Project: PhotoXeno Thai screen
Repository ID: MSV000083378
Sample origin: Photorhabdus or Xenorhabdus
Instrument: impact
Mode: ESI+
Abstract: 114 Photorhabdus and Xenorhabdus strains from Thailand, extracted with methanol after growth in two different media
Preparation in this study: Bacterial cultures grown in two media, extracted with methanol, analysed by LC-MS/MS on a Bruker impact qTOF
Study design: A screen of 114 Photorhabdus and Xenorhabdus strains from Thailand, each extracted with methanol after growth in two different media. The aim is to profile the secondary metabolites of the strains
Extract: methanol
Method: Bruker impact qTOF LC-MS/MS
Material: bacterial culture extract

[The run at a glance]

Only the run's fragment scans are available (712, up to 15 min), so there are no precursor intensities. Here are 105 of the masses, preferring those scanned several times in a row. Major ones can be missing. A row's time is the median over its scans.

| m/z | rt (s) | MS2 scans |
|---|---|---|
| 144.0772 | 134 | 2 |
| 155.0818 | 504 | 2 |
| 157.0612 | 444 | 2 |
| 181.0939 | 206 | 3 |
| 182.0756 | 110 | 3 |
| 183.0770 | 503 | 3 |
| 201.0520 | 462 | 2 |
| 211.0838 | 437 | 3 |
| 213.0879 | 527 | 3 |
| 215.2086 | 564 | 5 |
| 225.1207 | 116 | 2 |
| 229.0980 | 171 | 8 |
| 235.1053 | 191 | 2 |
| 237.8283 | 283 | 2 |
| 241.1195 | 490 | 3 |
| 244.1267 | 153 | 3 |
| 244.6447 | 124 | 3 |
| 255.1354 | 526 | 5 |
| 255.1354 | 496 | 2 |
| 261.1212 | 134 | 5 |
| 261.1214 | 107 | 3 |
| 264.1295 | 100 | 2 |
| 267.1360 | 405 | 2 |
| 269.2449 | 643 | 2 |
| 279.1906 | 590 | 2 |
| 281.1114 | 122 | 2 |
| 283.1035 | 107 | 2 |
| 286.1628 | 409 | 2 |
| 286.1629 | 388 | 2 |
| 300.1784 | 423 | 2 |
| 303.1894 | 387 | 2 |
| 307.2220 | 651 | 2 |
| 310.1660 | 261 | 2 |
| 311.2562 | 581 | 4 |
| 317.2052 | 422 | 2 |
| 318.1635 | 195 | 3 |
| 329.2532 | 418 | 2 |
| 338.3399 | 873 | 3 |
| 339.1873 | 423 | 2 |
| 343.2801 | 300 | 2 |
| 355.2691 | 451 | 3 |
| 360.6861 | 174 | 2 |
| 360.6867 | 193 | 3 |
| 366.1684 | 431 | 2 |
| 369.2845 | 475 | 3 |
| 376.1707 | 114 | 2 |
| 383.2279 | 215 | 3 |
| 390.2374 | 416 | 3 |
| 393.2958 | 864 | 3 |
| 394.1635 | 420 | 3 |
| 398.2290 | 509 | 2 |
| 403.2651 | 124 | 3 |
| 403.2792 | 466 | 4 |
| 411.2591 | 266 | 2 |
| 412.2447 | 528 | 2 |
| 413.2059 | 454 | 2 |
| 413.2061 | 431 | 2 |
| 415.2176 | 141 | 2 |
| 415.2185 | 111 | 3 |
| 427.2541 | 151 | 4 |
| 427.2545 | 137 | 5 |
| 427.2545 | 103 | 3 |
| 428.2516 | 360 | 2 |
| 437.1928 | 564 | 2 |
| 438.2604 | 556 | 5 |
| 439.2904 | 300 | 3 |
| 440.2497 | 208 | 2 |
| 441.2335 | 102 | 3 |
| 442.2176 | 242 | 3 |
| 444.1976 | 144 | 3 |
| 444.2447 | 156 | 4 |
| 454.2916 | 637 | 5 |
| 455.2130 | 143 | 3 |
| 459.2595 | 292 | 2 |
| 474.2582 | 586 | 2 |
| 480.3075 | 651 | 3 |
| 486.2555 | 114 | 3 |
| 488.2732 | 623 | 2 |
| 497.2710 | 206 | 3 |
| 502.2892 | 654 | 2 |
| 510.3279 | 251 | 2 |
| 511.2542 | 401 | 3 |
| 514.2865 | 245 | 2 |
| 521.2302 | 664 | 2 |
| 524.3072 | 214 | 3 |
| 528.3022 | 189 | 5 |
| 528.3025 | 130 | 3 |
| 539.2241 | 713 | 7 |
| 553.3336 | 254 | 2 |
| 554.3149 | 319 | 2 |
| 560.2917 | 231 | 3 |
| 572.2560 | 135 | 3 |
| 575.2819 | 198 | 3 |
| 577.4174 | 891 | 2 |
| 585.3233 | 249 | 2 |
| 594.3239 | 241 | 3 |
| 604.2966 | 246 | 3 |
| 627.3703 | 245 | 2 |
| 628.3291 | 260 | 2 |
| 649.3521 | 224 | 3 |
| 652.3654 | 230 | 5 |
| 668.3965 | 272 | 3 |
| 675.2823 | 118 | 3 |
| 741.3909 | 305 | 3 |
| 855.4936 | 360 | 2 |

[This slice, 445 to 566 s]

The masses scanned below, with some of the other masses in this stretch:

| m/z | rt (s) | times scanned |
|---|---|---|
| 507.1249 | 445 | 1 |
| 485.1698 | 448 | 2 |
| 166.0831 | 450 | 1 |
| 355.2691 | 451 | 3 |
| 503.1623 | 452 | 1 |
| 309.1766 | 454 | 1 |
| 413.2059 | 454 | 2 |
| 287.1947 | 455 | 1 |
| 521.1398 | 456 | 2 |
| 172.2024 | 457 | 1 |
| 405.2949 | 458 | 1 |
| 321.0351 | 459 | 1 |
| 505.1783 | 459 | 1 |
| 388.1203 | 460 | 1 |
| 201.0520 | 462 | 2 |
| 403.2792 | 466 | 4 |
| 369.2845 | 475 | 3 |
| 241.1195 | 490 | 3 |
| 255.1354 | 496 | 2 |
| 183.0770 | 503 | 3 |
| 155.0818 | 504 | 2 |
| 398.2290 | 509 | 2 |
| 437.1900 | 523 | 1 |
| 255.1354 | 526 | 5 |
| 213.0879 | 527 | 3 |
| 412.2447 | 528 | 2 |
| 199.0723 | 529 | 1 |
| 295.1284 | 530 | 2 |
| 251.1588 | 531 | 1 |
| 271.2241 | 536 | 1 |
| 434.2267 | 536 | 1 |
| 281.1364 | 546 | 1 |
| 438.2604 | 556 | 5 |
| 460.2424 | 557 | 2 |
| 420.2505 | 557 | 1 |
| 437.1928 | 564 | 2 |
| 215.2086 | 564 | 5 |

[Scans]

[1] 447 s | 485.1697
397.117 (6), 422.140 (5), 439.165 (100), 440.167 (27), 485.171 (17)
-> Likely formula C28H24N2O6 ([M+H]+, ion C28H25N2O6+). Confidence 0.73.
Fragment ions: 485.171 = C28H25N2O6+ precursor; 439.165 = C27H23N2O4+; 422.140 = C27H20NO4+; 397.117 = C24H17N2O4+

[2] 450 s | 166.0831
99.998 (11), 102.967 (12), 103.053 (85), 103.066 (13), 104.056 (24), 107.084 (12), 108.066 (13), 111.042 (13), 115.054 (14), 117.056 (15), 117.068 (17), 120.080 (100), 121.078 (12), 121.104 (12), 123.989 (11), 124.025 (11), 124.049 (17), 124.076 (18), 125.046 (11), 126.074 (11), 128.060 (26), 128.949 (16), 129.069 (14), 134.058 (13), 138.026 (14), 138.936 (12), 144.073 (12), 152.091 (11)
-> Best ion formula, uncertain: C9H12NO2+. A better scan would help confirm this.

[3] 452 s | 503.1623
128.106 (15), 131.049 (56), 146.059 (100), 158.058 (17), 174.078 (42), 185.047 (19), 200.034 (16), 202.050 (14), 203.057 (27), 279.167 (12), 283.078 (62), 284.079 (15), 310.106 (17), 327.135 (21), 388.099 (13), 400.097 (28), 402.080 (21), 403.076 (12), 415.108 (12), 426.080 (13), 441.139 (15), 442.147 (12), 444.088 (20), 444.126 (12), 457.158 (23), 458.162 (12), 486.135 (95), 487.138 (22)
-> Reads as calcium adduct ion (CaC18H34NO11Na+). Confidence 0.50.

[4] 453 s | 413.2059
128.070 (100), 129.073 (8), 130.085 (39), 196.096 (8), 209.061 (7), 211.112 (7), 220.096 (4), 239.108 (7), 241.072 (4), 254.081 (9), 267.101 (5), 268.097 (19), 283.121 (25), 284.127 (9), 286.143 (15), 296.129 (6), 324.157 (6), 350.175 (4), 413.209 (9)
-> Formula candidates: C23H29N2O5+ 0.77. The first would be C23H28N2O5 as [M+H]+. Assuming C23H29N2O5+: assigned product ions: 350.175 C22H24NO3+, 324.157 C20H22NO3+, 286.143 C17H20NO3+, 284.127 C17H18NO3+, 283.121 C20H15N2+, 268.097 C16H14NO3+, 267.101 C17H15O3+, 254.081 C15H12NO3+, 239.108 C16H15O2+, 220.096 C12H14NO3+, 211.112 C15H15O+, 209.061 C14H9O2+, 196.096 C10H14NO3+, 130.085 C6H12NO2+, 128.070 C6H10NO2+.

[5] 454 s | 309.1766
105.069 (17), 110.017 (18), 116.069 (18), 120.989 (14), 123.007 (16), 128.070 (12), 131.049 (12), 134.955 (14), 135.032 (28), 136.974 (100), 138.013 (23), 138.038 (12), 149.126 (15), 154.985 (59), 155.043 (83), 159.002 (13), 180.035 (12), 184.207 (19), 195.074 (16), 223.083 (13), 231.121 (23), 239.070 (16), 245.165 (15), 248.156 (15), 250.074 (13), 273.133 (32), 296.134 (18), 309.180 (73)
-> Fragments with one fitting formula: 149.126 C6H17N2O2+, 116.069 C5H10NO2+.

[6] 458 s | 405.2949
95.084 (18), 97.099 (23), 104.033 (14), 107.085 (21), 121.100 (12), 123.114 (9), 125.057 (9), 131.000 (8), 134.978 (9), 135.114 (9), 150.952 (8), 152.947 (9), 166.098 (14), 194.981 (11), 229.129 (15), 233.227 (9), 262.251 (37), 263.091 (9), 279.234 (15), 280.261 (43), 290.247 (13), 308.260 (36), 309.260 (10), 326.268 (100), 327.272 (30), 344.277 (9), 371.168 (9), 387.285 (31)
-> Likely formula C20H40N2O6 ([M+H]+, ion C20H41N2O6+). Confidence 0.74.
Fragment ions: 387.285 = C20H39N2O5+; 344.277 = C19H38NO4+; 326.268 = C19H36NO3+; 308.260 = C19H34NO2+; 290.247 = C19H32NO+; 280.261 = C18H34NO+; 262.251 = C18H32N+; 233.227 = C17H29+; 135.114 = C10H15+; 125.057 = C7H9O2+; 123.114 = C9H15+; 121.100 = C9H13+; 107.085 = C8H11+; 104.033 = C3H6NO3+; 97.099 = C7H13+; 95.084 = C7H11+

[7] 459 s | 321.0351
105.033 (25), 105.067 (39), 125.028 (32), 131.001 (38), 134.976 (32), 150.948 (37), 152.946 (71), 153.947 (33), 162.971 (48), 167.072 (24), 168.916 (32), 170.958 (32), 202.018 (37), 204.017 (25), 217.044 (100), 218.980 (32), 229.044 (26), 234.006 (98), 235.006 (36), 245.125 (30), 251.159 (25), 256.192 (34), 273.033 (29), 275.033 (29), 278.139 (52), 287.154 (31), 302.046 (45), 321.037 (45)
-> Best ion formula, uncertain: C14H13N2O3S2+. A better scan would help confirm this.

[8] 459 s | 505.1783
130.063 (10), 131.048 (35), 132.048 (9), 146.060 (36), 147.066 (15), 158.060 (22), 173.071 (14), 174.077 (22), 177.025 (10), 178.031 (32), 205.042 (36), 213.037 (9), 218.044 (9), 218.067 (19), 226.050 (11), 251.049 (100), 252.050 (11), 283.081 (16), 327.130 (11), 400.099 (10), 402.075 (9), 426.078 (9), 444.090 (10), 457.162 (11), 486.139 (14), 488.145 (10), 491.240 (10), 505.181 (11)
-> Likely formula C28H28N2O5S ([M+H]+, ion C28H29N2O5S+). A better scan would help confirm this. Confidence 0.72.
Fragment ions: 505.181 = C28H29N2O5S+ precursor; 488.145 = C28H26NO5S+; 402.075 = C23H16NO4S+; 400.099 = C24H18NO3S+; 327.130 = C18H19N2O4+; 213.037 = C13H9OS+; 205.042 = C10H9N2OS+; 178.031 = C9H8NOS+; 158.060 = C10H8NO+; 146.060 = C9H8NO+; 132.048 = C5H10NOS+; 131.048 = C9H7O+; 130.063 = C9H8N+

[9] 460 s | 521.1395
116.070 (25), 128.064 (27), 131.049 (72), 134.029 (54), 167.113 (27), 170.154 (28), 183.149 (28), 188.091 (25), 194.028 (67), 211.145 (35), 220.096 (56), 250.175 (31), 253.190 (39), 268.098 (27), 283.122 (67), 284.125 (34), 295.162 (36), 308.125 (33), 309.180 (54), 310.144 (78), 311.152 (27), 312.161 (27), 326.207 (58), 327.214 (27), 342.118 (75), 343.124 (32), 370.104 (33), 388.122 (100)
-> Formula candidates: C15H31N4O12P2+ 0.09. Fragments with one fitting formula: 116.070 C5H10NO2+.

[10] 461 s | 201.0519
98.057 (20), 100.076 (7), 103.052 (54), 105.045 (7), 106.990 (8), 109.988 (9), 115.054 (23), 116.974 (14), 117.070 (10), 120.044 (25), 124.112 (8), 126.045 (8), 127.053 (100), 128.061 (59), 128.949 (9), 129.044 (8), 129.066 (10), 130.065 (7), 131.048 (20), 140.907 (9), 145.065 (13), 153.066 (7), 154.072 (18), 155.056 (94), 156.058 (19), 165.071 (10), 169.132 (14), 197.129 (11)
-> Losses from the precursor: C2H2O3 to 127.053.

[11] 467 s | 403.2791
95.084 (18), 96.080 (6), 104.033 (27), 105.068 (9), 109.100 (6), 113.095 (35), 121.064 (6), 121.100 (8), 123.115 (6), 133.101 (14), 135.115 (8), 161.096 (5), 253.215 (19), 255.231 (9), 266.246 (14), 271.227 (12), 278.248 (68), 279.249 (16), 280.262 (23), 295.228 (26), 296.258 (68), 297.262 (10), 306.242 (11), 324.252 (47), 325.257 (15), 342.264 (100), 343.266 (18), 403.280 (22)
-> Formula candidates: C20H39N2O6+ 0.57. The first would be C20H38N2O6 as [M+H]+. Assuming C20H39N2O6+: assigned ions: 342.264 C19H36NO4+, 324.252 C19H34NO3+, 306.242 C19H32NO2+, 296.258 C18H34NO2+, 295.228 C18H31O3+, 280.262 C18H34NO+, 278.248 C18H32NO+, 271.227 C16H31O3+, 266.246 C17H32NO+, 255.231 C16H31O2+, 253.215 C16H29O2+, 161.096 C11H13O+, 135.115 C10H15+, 133.101 C10H13+, 123.115 C9H15+, 121.100 C9H13+, 121.064 C8H9O+, 113.095 C7H13O+, 109.100 C8H13+, 105.068 C8H9+, 104.033 C3H6NO3+, 96.080 C6H10N+, 95.084 C7H11+.

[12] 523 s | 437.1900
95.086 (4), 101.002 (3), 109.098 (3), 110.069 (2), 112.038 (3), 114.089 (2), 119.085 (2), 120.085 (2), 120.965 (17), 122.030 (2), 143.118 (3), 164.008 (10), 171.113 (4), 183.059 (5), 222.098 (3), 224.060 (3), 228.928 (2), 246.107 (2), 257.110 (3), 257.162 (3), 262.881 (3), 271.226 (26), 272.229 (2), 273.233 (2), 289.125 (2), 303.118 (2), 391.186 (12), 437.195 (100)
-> Best ion formula, uncertain: C24H30NaO6+. Another ion of the same compound would help confirm this.

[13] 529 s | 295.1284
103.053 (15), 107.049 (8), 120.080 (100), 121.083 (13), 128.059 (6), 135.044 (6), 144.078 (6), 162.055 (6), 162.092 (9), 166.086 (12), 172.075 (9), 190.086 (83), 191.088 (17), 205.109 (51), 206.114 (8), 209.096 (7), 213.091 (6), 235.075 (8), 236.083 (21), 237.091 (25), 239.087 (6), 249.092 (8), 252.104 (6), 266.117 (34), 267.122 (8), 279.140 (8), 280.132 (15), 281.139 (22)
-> Likely formula C14H18N2O5 ([M+H]+, ion C14H19N2O5+). A better scan would help confirm this. Confidence 0.91.
Fragment ions: 190.086 = C11H12NO2+; 172.075 = C11H10NO+; 166.086 = C9H12NO2+; 162.092 = C10H12NO+; 162.055 = C9H8NO2+; 144.078 = C10H10N+; 135.044 = C8H7O2+; 107.049 = C7H7O+; 103.053 = C8H7+

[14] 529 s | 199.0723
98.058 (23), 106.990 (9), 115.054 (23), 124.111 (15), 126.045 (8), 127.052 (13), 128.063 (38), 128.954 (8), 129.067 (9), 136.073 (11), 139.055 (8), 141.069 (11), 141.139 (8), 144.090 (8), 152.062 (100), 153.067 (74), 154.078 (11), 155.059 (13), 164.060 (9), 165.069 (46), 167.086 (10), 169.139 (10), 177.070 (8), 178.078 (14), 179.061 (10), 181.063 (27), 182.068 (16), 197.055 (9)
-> Best ion formula, uncertain: C13H11O2+. Confidence 0.87.
Fragment ions: 181.063 = C13H9O+; 153.067 = C12H9+; 141.069 = C11H9+; 139.055 = C11H7+; 127.052 = C10H7+; 115.054 = C9H7+

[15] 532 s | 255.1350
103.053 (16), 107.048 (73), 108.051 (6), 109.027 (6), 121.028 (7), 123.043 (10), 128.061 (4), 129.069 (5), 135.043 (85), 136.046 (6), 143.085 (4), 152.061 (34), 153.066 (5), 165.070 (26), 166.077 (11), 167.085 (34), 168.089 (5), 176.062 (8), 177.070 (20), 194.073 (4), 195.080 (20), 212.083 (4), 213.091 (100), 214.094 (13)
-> Reads as calcium adduct ion (CaC14H24Na+). Confidence 0.52.

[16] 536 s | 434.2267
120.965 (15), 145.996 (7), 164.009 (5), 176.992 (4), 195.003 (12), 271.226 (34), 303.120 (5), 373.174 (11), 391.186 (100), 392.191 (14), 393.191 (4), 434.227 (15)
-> Probably LPE 13:0, C18H38NO7P, as [M+Na]+. Confidence 0.79.
Fragment ions: 434.227 = C18H38NNaO7P+ precursor; 391.186 = C16H33NaO7P+; 373.174 = C16H31NaO6P+; 271.226 = C16H31O3+; 145.996 = C2H6NNaO3P+

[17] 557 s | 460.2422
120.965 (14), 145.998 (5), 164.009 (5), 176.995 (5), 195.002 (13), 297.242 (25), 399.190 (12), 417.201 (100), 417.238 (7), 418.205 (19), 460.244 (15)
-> Likely formula C20H40NO7P ([M+Na]+, ion C20H40NNaO7P+). Confidence 0.98. Likely class: Glycerophospholipids.
Fragment ions: 460.244 = C20H40NNaO7P+ precursor; 417.238 = C19H39NaO6P+; 417.201 = C18H35NaO7P+; 399.190 = C18H33NaO6P+; 297.242 = C18H33O3+

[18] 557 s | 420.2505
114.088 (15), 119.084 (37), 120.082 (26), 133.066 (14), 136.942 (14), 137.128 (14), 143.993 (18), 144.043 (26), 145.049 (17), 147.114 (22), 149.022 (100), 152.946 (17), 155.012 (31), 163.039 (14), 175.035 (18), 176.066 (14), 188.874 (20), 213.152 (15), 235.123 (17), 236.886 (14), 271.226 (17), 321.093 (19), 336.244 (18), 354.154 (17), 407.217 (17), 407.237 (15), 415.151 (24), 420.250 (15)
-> Best ion formula, uncertain: C20H39NO6P+. Another ion of the same compound would help confirm this.

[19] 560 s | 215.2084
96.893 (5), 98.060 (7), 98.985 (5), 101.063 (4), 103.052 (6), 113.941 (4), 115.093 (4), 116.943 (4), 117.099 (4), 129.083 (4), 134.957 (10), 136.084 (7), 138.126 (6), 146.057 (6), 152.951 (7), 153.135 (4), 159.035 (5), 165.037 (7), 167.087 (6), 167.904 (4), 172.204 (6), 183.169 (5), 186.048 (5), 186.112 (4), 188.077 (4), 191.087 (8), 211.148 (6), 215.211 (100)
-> Losses from the precursor: HNCO to 172.204. Fragments with one fitting formula: 172.204 C11H26N+.

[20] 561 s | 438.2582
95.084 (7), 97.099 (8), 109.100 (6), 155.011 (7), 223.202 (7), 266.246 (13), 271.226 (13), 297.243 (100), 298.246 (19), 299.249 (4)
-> Comes out with scan 17, and the two masses fit one molecule, C20H40NO7P, as [M+Na]+ there and [M+H]+ here. LPE 15:1, C20H40NO7P, [M+H]+; lysophosphatidylethanolamine by its class-specific fragments.
Fragment ions: 297.243 = C18H33O3+; 271.226 = C16H31O3+; 266.246 = C17H32NO+; 223.202 = C15H27O+; 109.100 = C8H13+; 97.099 = C7H13+; 95.084 = C7H11+

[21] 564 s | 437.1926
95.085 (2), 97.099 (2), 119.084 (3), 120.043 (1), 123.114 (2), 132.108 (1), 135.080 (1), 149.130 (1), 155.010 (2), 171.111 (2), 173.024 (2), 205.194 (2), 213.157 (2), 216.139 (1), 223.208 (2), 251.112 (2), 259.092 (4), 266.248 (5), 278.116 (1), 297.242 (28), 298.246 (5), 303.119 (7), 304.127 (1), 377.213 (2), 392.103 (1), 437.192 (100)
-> Ion formula C24H30NaO6+; adduct and structure open. A better scan would help confirm this.

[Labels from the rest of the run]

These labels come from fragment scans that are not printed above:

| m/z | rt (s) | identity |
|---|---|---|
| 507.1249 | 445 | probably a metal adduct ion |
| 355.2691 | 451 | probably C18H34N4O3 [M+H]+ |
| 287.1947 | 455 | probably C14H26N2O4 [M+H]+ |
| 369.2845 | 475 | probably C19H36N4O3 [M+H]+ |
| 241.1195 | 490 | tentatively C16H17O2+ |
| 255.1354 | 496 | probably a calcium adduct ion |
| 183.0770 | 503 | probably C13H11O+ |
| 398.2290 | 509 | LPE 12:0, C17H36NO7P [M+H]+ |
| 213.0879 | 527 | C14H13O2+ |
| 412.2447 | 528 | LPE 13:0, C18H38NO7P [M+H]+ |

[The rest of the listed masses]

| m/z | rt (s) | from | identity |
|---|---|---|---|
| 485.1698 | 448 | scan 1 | probably C28H24N2O6 [M+H]+ |
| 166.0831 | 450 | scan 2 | tentatively C9H12NO2+ |
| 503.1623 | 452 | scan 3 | probably a calcium adduct ion |
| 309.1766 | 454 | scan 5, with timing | probably [M+Na]+ of the molecule that gives 287.1947 (C14H26N2O4) |
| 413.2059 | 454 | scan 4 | unknown |
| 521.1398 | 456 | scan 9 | unknown |
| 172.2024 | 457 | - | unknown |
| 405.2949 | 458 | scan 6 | probably C20H40N2O6 [M+H]+ |
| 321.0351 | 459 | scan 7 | tentatively C14H13N2O3S2+ |
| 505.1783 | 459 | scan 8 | probably C28H28N2O5S [M+H]+ |
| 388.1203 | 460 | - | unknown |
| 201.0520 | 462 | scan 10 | unknown |
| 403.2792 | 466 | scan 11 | unknown |
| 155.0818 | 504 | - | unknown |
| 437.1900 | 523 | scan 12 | tentatively C24H30NaO6+ |
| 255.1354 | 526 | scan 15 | probably a calcium adduct ion |
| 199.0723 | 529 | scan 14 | tentatively C13H11O2+ |
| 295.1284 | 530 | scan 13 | probably C14H18N2O5 [M+H]+ |
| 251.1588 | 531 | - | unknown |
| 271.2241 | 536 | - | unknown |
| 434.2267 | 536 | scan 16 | likely LPE 13:0, C18H38NO7P [M+Na]+ |
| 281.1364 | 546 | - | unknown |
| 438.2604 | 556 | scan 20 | LPE 15:1, C20H40NO7P [M+H]+ |
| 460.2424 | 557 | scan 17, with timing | probably [M+Na]+ of the molecule that gives 438.2604 (LPE 15:1) |
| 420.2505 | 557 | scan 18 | tentatively C20H39NO6P+ |
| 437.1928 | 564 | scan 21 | probably C24H30NaO6+ |
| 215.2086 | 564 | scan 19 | unknown |

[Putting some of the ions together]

- At 455 s, 2 masses probably come from one molecule, C14H26N2O4: 287.1947 [M+H]+ and 309.1766 [M+Na]+.
- At 556 s, 2 masses probably come from one molecule, LPE 15:1 (C20H40NO7P): 438.2604 [M+H]+ and 460.2424 [M+Na]+.